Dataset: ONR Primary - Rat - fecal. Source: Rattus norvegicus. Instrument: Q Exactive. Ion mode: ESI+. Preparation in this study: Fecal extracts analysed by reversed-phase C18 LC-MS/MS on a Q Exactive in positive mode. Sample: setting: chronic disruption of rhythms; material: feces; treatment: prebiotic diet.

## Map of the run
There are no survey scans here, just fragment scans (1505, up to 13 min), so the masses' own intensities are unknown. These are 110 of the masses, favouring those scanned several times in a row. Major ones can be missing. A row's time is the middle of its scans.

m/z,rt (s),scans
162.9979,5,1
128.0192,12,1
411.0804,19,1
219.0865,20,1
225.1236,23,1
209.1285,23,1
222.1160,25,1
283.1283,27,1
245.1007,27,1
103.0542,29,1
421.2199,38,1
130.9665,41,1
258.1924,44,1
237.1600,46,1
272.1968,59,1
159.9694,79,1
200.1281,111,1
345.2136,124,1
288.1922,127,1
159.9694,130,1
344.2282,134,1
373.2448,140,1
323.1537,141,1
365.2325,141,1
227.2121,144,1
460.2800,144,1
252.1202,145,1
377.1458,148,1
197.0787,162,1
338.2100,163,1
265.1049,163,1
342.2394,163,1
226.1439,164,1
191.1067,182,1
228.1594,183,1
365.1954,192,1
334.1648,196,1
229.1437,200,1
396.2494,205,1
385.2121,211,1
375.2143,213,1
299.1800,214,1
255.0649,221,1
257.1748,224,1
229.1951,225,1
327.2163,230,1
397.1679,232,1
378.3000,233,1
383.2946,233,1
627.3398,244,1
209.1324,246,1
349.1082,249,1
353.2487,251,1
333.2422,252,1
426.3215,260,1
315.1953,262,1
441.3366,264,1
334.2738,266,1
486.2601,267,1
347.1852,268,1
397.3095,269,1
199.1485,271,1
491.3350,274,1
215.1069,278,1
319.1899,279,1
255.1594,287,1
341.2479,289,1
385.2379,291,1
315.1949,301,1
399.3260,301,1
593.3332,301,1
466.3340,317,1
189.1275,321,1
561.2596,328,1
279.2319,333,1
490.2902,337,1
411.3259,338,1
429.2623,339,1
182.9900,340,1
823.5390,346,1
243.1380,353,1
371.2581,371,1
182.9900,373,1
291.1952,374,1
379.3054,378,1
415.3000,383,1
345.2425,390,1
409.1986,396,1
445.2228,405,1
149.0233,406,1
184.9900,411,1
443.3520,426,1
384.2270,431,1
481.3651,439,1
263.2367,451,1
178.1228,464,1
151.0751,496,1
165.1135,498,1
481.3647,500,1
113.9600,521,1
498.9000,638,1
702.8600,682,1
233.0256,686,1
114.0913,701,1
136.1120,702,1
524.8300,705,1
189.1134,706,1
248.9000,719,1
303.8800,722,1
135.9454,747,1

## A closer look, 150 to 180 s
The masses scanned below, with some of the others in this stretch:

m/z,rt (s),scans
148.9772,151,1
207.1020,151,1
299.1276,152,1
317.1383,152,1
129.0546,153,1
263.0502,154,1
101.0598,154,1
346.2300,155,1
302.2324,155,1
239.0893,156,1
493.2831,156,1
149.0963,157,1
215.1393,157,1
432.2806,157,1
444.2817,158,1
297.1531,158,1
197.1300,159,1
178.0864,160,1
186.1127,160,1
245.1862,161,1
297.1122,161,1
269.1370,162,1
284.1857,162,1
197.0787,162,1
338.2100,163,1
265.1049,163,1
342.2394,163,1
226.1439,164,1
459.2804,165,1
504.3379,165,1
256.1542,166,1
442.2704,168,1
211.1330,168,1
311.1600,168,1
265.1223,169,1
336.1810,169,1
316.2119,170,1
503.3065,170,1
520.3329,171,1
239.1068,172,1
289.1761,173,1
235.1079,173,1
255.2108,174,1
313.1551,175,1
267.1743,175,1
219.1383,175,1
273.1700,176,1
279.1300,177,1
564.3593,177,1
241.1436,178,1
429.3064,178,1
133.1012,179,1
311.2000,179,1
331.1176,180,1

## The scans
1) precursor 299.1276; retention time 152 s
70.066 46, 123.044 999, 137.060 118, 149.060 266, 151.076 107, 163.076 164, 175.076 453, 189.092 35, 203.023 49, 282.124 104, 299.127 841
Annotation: The ion is C18H19O4+.
Peak formulas, by exact mass:
- 123.044 = C7H7O2+
- 137.060 = C8H9O2+
- 149.060 = C9H9O2+
- 151.076 = C9H11O2+
- 163.076 = C10H11O2+
- 175.076 = C11H11O2+
- 299.127 = C18H19O4+ precursor

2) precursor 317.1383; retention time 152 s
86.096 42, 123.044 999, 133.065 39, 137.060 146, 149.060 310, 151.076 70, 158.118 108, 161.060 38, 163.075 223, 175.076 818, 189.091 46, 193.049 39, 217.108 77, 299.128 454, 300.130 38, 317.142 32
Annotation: The ion is C18H21O5+.
Peak formulas, by exact mass:
- 123.044 = C7H7O2+
- 137.060 = C8H9O2+
- 149.060 = C9H9O2+
- 151.076 = C9H11O2+
- 163.075 = C10H11O2+
- 175.076 = C11H11O2+
- 189.091 = C12H13O2+
- 299.128 = C18H19O4+ (loss of H2O)
- 317.142 = C18H21O5+ precursor

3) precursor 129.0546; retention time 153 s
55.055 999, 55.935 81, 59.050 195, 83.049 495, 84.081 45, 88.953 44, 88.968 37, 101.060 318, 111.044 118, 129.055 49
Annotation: C6H9O3+; most likely C6H8O3 as [M+H]+. No structure assigned. Likely class: Lactones.
Peak formulas, by exact mass:
- 55.055 = C4H7+ (loss of C2H2O3)
- 59.050 = C3H7O+ (loss of C3H2O2)
- 83.049 = C5H7O+ (loss of CH2O2)
- 101.060 = C5H9O2+ (loss of CO)
- 111.044 = C6H7O2+ (loss of H2O)
- 129.055 = C6H9O3+ precursor
Ranked candidates for C6H8O3 [M+H]+:
- Oxepane-2,7-dione, O=C1CCCCC(=O)O1, p=0.14
- something else, p=0.86

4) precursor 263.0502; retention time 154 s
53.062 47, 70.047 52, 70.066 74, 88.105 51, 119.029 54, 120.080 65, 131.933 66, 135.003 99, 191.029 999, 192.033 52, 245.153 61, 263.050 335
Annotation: No confident formula. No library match.

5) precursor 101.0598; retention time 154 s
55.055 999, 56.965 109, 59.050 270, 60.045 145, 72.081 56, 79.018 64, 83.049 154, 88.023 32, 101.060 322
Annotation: The ion is C5H9O2+. Likely class: Lactones. May be an in-source fragment.
Peak formulas, by exact mass:
- 55.055 = C4H7+ (loss of CH2O2)
- 59.050 = C3H7O+ (loss of C2H2O)
- 83.049 = C5H7O+ (loss of H2O)
- 101.060 = C5H9O2+ precursor

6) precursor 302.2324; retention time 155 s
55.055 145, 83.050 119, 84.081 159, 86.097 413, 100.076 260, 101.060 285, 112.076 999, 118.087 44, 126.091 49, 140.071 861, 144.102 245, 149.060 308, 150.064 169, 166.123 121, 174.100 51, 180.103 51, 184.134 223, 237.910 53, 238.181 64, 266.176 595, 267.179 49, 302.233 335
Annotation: Best ion formula, uncertain: C16H32NO4+.
Peak formulas, by exact mass:
- 55.055 = C4H7+
- 83.050 = C5H7O+
- 84.081 = C5H10N+
- 86.097 = C5H12N+
- 100.076 = C5H10NO+
- 101.060 = C5H9O2+
- 112.076 = C6H10NO+
- 118.087 = C5H12NO2+
- 126.091 = C7H12NO+
- 140.071 = C7H10NO2+
- 144.102 = C7H14NO2+
- 149.060 = C9H9O2+
- 166.123 = C10H16NO+
- 184.134 = C10H18NO2+
- 238.181 = C14H24NO2+
- 302.233 = C16H32NO4+ precursor

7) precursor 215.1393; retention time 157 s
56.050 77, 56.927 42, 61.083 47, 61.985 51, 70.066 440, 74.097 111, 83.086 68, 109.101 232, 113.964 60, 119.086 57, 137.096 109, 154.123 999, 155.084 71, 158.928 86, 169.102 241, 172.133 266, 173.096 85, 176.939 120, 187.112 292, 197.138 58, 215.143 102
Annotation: Best ion formula, uncertain: C10H19N2O3+.
Peak formulas, by exact mass:
- 56.050 = C3H6N+
- 70.066 = C4H8N+
- 74.097 = C4H12N+
- 83.086 = C6H11+
- 109.101 = C8H13+
- 119.086 = C9H11+
- 137.096 = C9H13O+ (loss of CH6N2O2)
- 154.123 = C9H16NO+ (loss of CH3NO2)
- 172.133 = C9H18NO2+ (loss of HNCO)

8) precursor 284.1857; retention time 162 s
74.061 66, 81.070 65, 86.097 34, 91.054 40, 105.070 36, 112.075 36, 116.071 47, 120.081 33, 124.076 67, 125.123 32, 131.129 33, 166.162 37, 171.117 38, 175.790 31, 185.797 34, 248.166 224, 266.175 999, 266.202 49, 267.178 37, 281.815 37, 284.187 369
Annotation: The ion is C15H26NO4+.
Peak formulas, by exact mass:
- 74.061 = C3H8NO+
- 81.070 = C6H9+
- 116.071 = C5H10NO2+
- 124.076 = C7H10NO+
- 248.166 = C15H22NO2+ (loss of 2 H2O)
- 266.175 = C15H24NO3+ (loss of H2O)
- 284.187 = C15H26NO4+ precursor

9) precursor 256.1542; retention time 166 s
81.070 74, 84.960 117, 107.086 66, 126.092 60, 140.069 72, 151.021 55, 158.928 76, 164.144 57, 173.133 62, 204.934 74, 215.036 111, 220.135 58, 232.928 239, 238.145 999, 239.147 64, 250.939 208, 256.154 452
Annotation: Best ion formula, uncertain: C13H22NO4+.
Peak formulas, by exact mass:
- 81.070 = C6H9+
- 107.086 = C8H11+
- 126.092 = C7H12NO+
- 164.144 = C11H18N+ (loss of C2H4O4)
- 238.145 = C13H20NO3+ (loss of H2O)
- 256.154 = C13H22NO4+ precursor

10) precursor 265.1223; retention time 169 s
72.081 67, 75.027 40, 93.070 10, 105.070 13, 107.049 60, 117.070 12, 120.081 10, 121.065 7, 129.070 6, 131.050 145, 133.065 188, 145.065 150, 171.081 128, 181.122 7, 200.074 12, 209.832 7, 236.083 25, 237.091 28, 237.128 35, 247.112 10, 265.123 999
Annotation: The ion is C18H17O2+.
Peak formulas, by exact mass:
- 93.070 = C7H9+
- 105.070 = C8H9+
- 107.049 = C7H7O+
- 117.070 = C9H9+
- 131.050 = C9H7O+
- 133.065 = C9H9O+
- 145.065 = C10H9O+
- 171.081 = C12H11O+ (loss of C6H6O)
- 236.083 = C16H12O2+•
- 237.091 = C16H13O2+ (loss of C2H4)
- 237.128 = C17H17O+ (loss of CO)
- 247.112 = C18H15O+ (loss of H2O)
- 265.123 = C18H17O2+ precursor

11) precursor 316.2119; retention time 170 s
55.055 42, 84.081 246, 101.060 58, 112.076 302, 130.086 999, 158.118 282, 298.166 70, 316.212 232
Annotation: C16H30NO5+; most likely C16H29NO5 as [M+H]+. No structure assigned.
Peak formulas, by exact mass:
- 55.055 = C4H7+
- 84.081 = C5H10N+
- 101.060 = C5H9O2+
- 112.076 = C6H10NO+
- 130.086 = C6H12NO2+
- 158.118 = C8H16NO2+
- 316.212 = C16H30NO5+ precursor

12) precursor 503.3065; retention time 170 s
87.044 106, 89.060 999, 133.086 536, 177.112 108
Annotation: undecaethylene glycol, C22H46O12, [M+H]+, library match (level 2). SMILES OCCOCCOCCOCCOCCOCCOCCOCCOCCOCCOCCO Isomers are not excluded. (Organooxygen compounds).
Peak formulas, by exact mass:
- 87.044 = C4H7O2+
- 89.060 = C4H9O2+ from *CCOCCO
- 133.086 = C6H13O3+ from *CCOCCOCCO
- 177.112 = C8H17O4+ from *CCOCCOCCOCCO

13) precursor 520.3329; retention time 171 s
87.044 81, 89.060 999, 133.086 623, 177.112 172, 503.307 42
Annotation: Elutes with scan 12, and together they fit one molecule, C22H46O12, as [M+H]+ there and [M+NH4]+ here. [M+NH4]+ of undecaethylene glycol (C22H46O12); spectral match. OCCOCCOCCOCCOCCOCCOCCOCCOCCOCCOCCO. Compound class: Organic oxygen compounds > Organooxygen compounds.
Peak formulas, by exact mass:
- 87.044 = C4H7O2+
- 89.060 = C4H9O2+ from *CCOCCO
- 133.086 = C6H13O3+ from *CCOCCOCCO
- 177.112 = C8H17O4+ from *CCOCCOCCOCCO
- 503.307 = C22H47O12+ (loss of NH3)

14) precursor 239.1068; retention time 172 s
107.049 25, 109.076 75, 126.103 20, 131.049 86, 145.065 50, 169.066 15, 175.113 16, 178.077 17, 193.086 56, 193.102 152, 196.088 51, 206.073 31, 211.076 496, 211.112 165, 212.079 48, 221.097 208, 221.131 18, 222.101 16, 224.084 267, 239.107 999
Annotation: The ion is C16H15O2+.
Peak formulas, by exact mass:
- 107.049 = C7H7O+
- 131.049 = C9H7O+
- 145.065 = C10H9O+ (loss of C6H6O)
- 193.102 = C15H13+ (loss of CH2O2)
- 196.088 = C14H12O+•
- 211.076 = C14H11O2+ (loss of C2H4)
- 211.112 = C15H15O+ (loss of CO)
- 221.097 = C16H13O+ (loss of H2O)
- 224.084 = C15H12O2+•
- 239.107 = C16H15O2+ precursor

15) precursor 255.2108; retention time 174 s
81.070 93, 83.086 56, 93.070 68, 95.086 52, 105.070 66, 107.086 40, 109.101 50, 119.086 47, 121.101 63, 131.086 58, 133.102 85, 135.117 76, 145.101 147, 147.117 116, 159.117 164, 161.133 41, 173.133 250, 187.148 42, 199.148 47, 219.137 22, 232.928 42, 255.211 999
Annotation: The ion is C19H27+. Likely class: Steroids and steroid derivatives.
Peak formulas, by exact mass:
- 81.070 = C6H9+
- 83.086 = C6H11+
- 93.070 = C7H9+
- 95.086 = C7H11+
- 105.070 = C8H9+
- 107.086 = C8H11+
- 109.101 = C8H13+
- 119.086 = C9H11+
- 121.101 = C9H13+
- 131.086 = C10H11+
- 133.102 = C10H13+
- 135.117 = C10H15+
- 145.101 = C11H13+
- 147.117 = C11H15+
- 159.117 = C12H15+ (loss of C7H12)
- 161.133 = C12H17+ (loss of C7H10)
- 173.133 = C13H17+ (loss of C6H10)
- 187.148 = C14H19+ (loss of C5H8)
- 199.148 = C15H19+ (loss of C4H8)
- 255.211 = C19H27+ precursor

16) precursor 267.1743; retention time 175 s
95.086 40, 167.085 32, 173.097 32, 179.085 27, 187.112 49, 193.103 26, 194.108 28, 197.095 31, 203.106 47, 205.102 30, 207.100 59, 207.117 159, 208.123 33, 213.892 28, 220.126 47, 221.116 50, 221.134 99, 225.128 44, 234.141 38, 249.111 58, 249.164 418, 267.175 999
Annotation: The ion is C19H23O+.
Peak formulas, by exact mass:
- 95.086 = C7H11+
- 167.085 = C13H11+
- 173.097 = C12H13O+ (loss of C7H10)
- 179.085 = C14H11+ (loss of C5H12O)
- 187.112 = C13H15O+ (loss of C6H8)
- 205.102 = C16H13+
- 207.117 = C16H15+ (loss of C3H8O)
- 220.126 = C17H16+•
- 225.128 = C16H17O+ (loss of C3H6)
- 249.164 = C19H21+ (loss of H2O)
- 267.175 = C19H23O+ precursor

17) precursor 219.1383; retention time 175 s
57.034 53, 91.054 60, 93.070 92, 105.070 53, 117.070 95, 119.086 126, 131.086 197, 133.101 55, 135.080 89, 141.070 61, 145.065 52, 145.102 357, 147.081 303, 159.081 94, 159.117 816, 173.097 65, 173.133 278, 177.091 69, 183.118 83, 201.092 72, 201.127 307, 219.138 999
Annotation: The ion is C14H19O2+.
Peak formulas, by exact mass:
- 57.034 = C3H5O+
- 91.054 = C7H7+
- 93.070 = C7H9+
- 105.070 = C8H9+
- 117.070 = C9H9+
- 119.086 = C9H11+
- 131.086 = C10H11+ (loss of C4H8O2)
- 133.101 = C10H13+ (loss of C4H6O2)
- 135.080 = C9H11O+ (loss of C5H8O)
- 141.070 = C11H9+
- 145.065 = C10H9O+ (loss of C4H10O)
- 145.102 = C11H13+ (loss of C3H6O2)
- 147.081 = C10H11O+ (loss of C4H8O)
- 159.081 = C11H11O+ (loss of C3H8O)
- 159.117 = C12H15+ (loss of C2H4O2)
- 173.097 = C12H13O+ (loss of C2H6O)
- 173.133 = C13H17+ (loss of CH2O2)
- 177.091 = C11H13O2+ (loss of C3H6)
- 183.118 = C14H15+ (loss of 2 H2O)
- 201.127 = C14H17O+ (loss of H2O)
- 219.138 = C14H19O2+ precursor

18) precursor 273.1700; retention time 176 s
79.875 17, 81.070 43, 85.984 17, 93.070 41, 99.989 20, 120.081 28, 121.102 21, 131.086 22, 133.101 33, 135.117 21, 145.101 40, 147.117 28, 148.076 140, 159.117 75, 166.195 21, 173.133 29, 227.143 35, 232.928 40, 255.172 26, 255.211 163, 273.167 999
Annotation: By mass alone: 135.117 C10H15+, 121.102 C9H13+, 120.081 C8H10N+, 93.070 C7H9+, 81.070 C6H9+. Often a marker: 120.081 (phenylalanine immonium); isomers are possible. No confident formula. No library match.

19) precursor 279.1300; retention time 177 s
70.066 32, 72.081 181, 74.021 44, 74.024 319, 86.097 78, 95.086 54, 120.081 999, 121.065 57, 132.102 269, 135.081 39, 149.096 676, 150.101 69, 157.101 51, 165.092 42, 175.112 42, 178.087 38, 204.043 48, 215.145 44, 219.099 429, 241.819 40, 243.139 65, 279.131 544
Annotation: By mass alone: 149.096 C10H13O+, 132.102 C6H14NO2+, 121.065 C8H9O+, 120.081 C8H10N+, 95.086 C7H11+, 86.097 C5H12N+, 74.024 C2H4NO2+. Often a marker: 120.081 (phenylalanine immonium); isomers are possible. No confident formula. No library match.

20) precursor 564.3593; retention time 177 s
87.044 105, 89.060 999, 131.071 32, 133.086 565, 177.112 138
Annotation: [M+NH4]+, C24H50O13, C(COCCOCCO)OCCOCCOCCOCCOCCOCCOCCOCCOCCO, dodecaethylene glycol [level 2]. (Organic oxygen compounds / Organooxygen compounds).
Peak formulas, by exact mass:
- 87.044 = C4H7O2+
- 89.060 = C4H9O2+ from *CCOCCO
- 131.071 = C6H11O3+
- 133.086 = C6H13O3+ from *CCOCCOCCO
- 177.112 = C8H17O4+ from *CCOCCOCCOCCO

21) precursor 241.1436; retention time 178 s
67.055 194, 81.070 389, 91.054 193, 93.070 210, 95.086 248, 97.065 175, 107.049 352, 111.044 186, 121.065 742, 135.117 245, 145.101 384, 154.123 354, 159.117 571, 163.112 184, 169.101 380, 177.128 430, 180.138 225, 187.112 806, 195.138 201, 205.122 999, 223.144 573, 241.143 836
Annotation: The ion is C13H21O4+.
Peak formulas, by exact mass:
- 67.055 = C5H7+
- 81.070 = C6H9+
- 91.054 = C7H7+
- 93.070 = C7H9+
- 95.086 = C7H11+
- 97.065 = C6H9O+
- 107.049 = C7H7O+
- 111.044 = C6H7O2+
- 121.065 = C8H9O+
- 135.117 = C10H15+
- 145.101 = C11H13+
- 159.117 = C12H15+
- 163.112 = C11H15O+ (loss of C2H6O3)
- 169.101 = C13H13+
- 177.128 = C12H17O+ (loss of CH2O2 + H2O)
- 187.112 = C13H15O+ (loss of 3 H2O)
- 195.138 = C12H19O2+ (loss of CH2O2)
- 205.122 = C13H17O2+ (loss of 2 H2O)
- 241.143 = C13H21O4+ precursor

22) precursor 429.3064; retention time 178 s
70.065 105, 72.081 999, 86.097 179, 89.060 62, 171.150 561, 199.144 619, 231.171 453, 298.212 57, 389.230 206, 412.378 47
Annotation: C21H41N4O5+; most likely C21H40N4O5 as [M+H]+. No structure assigned. A better scan would help confirm this.
Peak formulas, by exact mass:
- 70.065 = C4H8N+
- 72.081 = C4H10N+
- 86.097 = C5H12N+
- 171.150 = C9H19N2O+
- 199.144 = C10H19N2O2+
- 231.171 = C11H23N2O3+
- 298.212 = C15H28N3O3+

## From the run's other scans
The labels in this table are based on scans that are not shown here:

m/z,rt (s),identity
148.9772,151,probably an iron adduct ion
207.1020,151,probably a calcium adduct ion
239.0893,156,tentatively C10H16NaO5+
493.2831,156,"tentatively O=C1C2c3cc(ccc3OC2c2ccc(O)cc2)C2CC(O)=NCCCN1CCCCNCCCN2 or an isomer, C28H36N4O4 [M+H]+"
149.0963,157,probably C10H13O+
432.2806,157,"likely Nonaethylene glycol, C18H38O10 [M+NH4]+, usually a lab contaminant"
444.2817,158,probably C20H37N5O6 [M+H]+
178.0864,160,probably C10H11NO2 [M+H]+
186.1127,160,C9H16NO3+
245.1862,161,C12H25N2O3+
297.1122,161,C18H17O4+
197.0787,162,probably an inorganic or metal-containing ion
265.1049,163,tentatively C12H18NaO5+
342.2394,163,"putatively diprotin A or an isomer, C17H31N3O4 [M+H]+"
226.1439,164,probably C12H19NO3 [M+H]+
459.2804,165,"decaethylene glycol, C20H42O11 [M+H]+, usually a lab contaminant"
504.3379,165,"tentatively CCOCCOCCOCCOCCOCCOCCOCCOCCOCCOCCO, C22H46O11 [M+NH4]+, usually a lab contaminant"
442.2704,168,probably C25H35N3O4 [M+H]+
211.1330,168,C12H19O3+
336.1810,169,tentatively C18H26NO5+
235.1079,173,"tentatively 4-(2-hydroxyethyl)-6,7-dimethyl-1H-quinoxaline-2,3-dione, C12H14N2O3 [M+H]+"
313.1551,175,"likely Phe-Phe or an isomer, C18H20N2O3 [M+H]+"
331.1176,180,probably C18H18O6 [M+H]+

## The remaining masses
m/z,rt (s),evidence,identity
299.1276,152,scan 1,C18H19O4+
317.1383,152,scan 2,C18H21O5+
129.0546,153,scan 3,probably C6H8O3 [M+H]+
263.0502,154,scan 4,unknown
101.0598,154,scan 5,C5H9O2+
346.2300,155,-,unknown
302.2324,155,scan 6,tentatively C16H32NO4+
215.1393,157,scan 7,tentatively C10H19N2O3+
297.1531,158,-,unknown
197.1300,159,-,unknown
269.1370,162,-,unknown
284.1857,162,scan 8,C15H26NO4+
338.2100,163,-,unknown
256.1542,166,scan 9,tentatively C13H22NO4+
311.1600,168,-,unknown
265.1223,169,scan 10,C18H17O2+
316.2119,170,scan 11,probably C16H29NO5 [M+H]+
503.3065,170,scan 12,"putatively undecaethylene glycol, C22H46O12 [M+H]+, usually a lab contaminant"
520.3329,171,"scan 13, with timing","probably [M+NH4]+ of the molecule that gives 503.3065 (putatively undecaethylene glycol), usually a lab contaminant"
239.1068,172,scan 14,C16H15O2+
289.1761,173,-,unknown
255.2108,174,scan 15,C19H27+
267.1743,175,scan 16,C19H23O+
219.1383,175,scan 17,C14H19O2+
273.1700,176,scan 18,unknown
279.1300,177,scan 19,unknown
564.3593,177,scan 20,"putatively dodecaethylene glycol, C24H50O13 [M+NH4]+, usually a lab contaminant"
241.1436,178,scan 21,C13H21O4+
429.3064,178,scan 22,probably C21H40N4O5 [M+H]+
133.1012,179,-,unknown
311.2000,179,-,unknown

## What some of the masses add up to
- At 170 s, 2 masses probably come from one molecule, putatively undecaethylene glycol (C22H46O12), usually a lab contaminant: 503.3065 [M+H]+ and 520.3329 [M+NH4]+.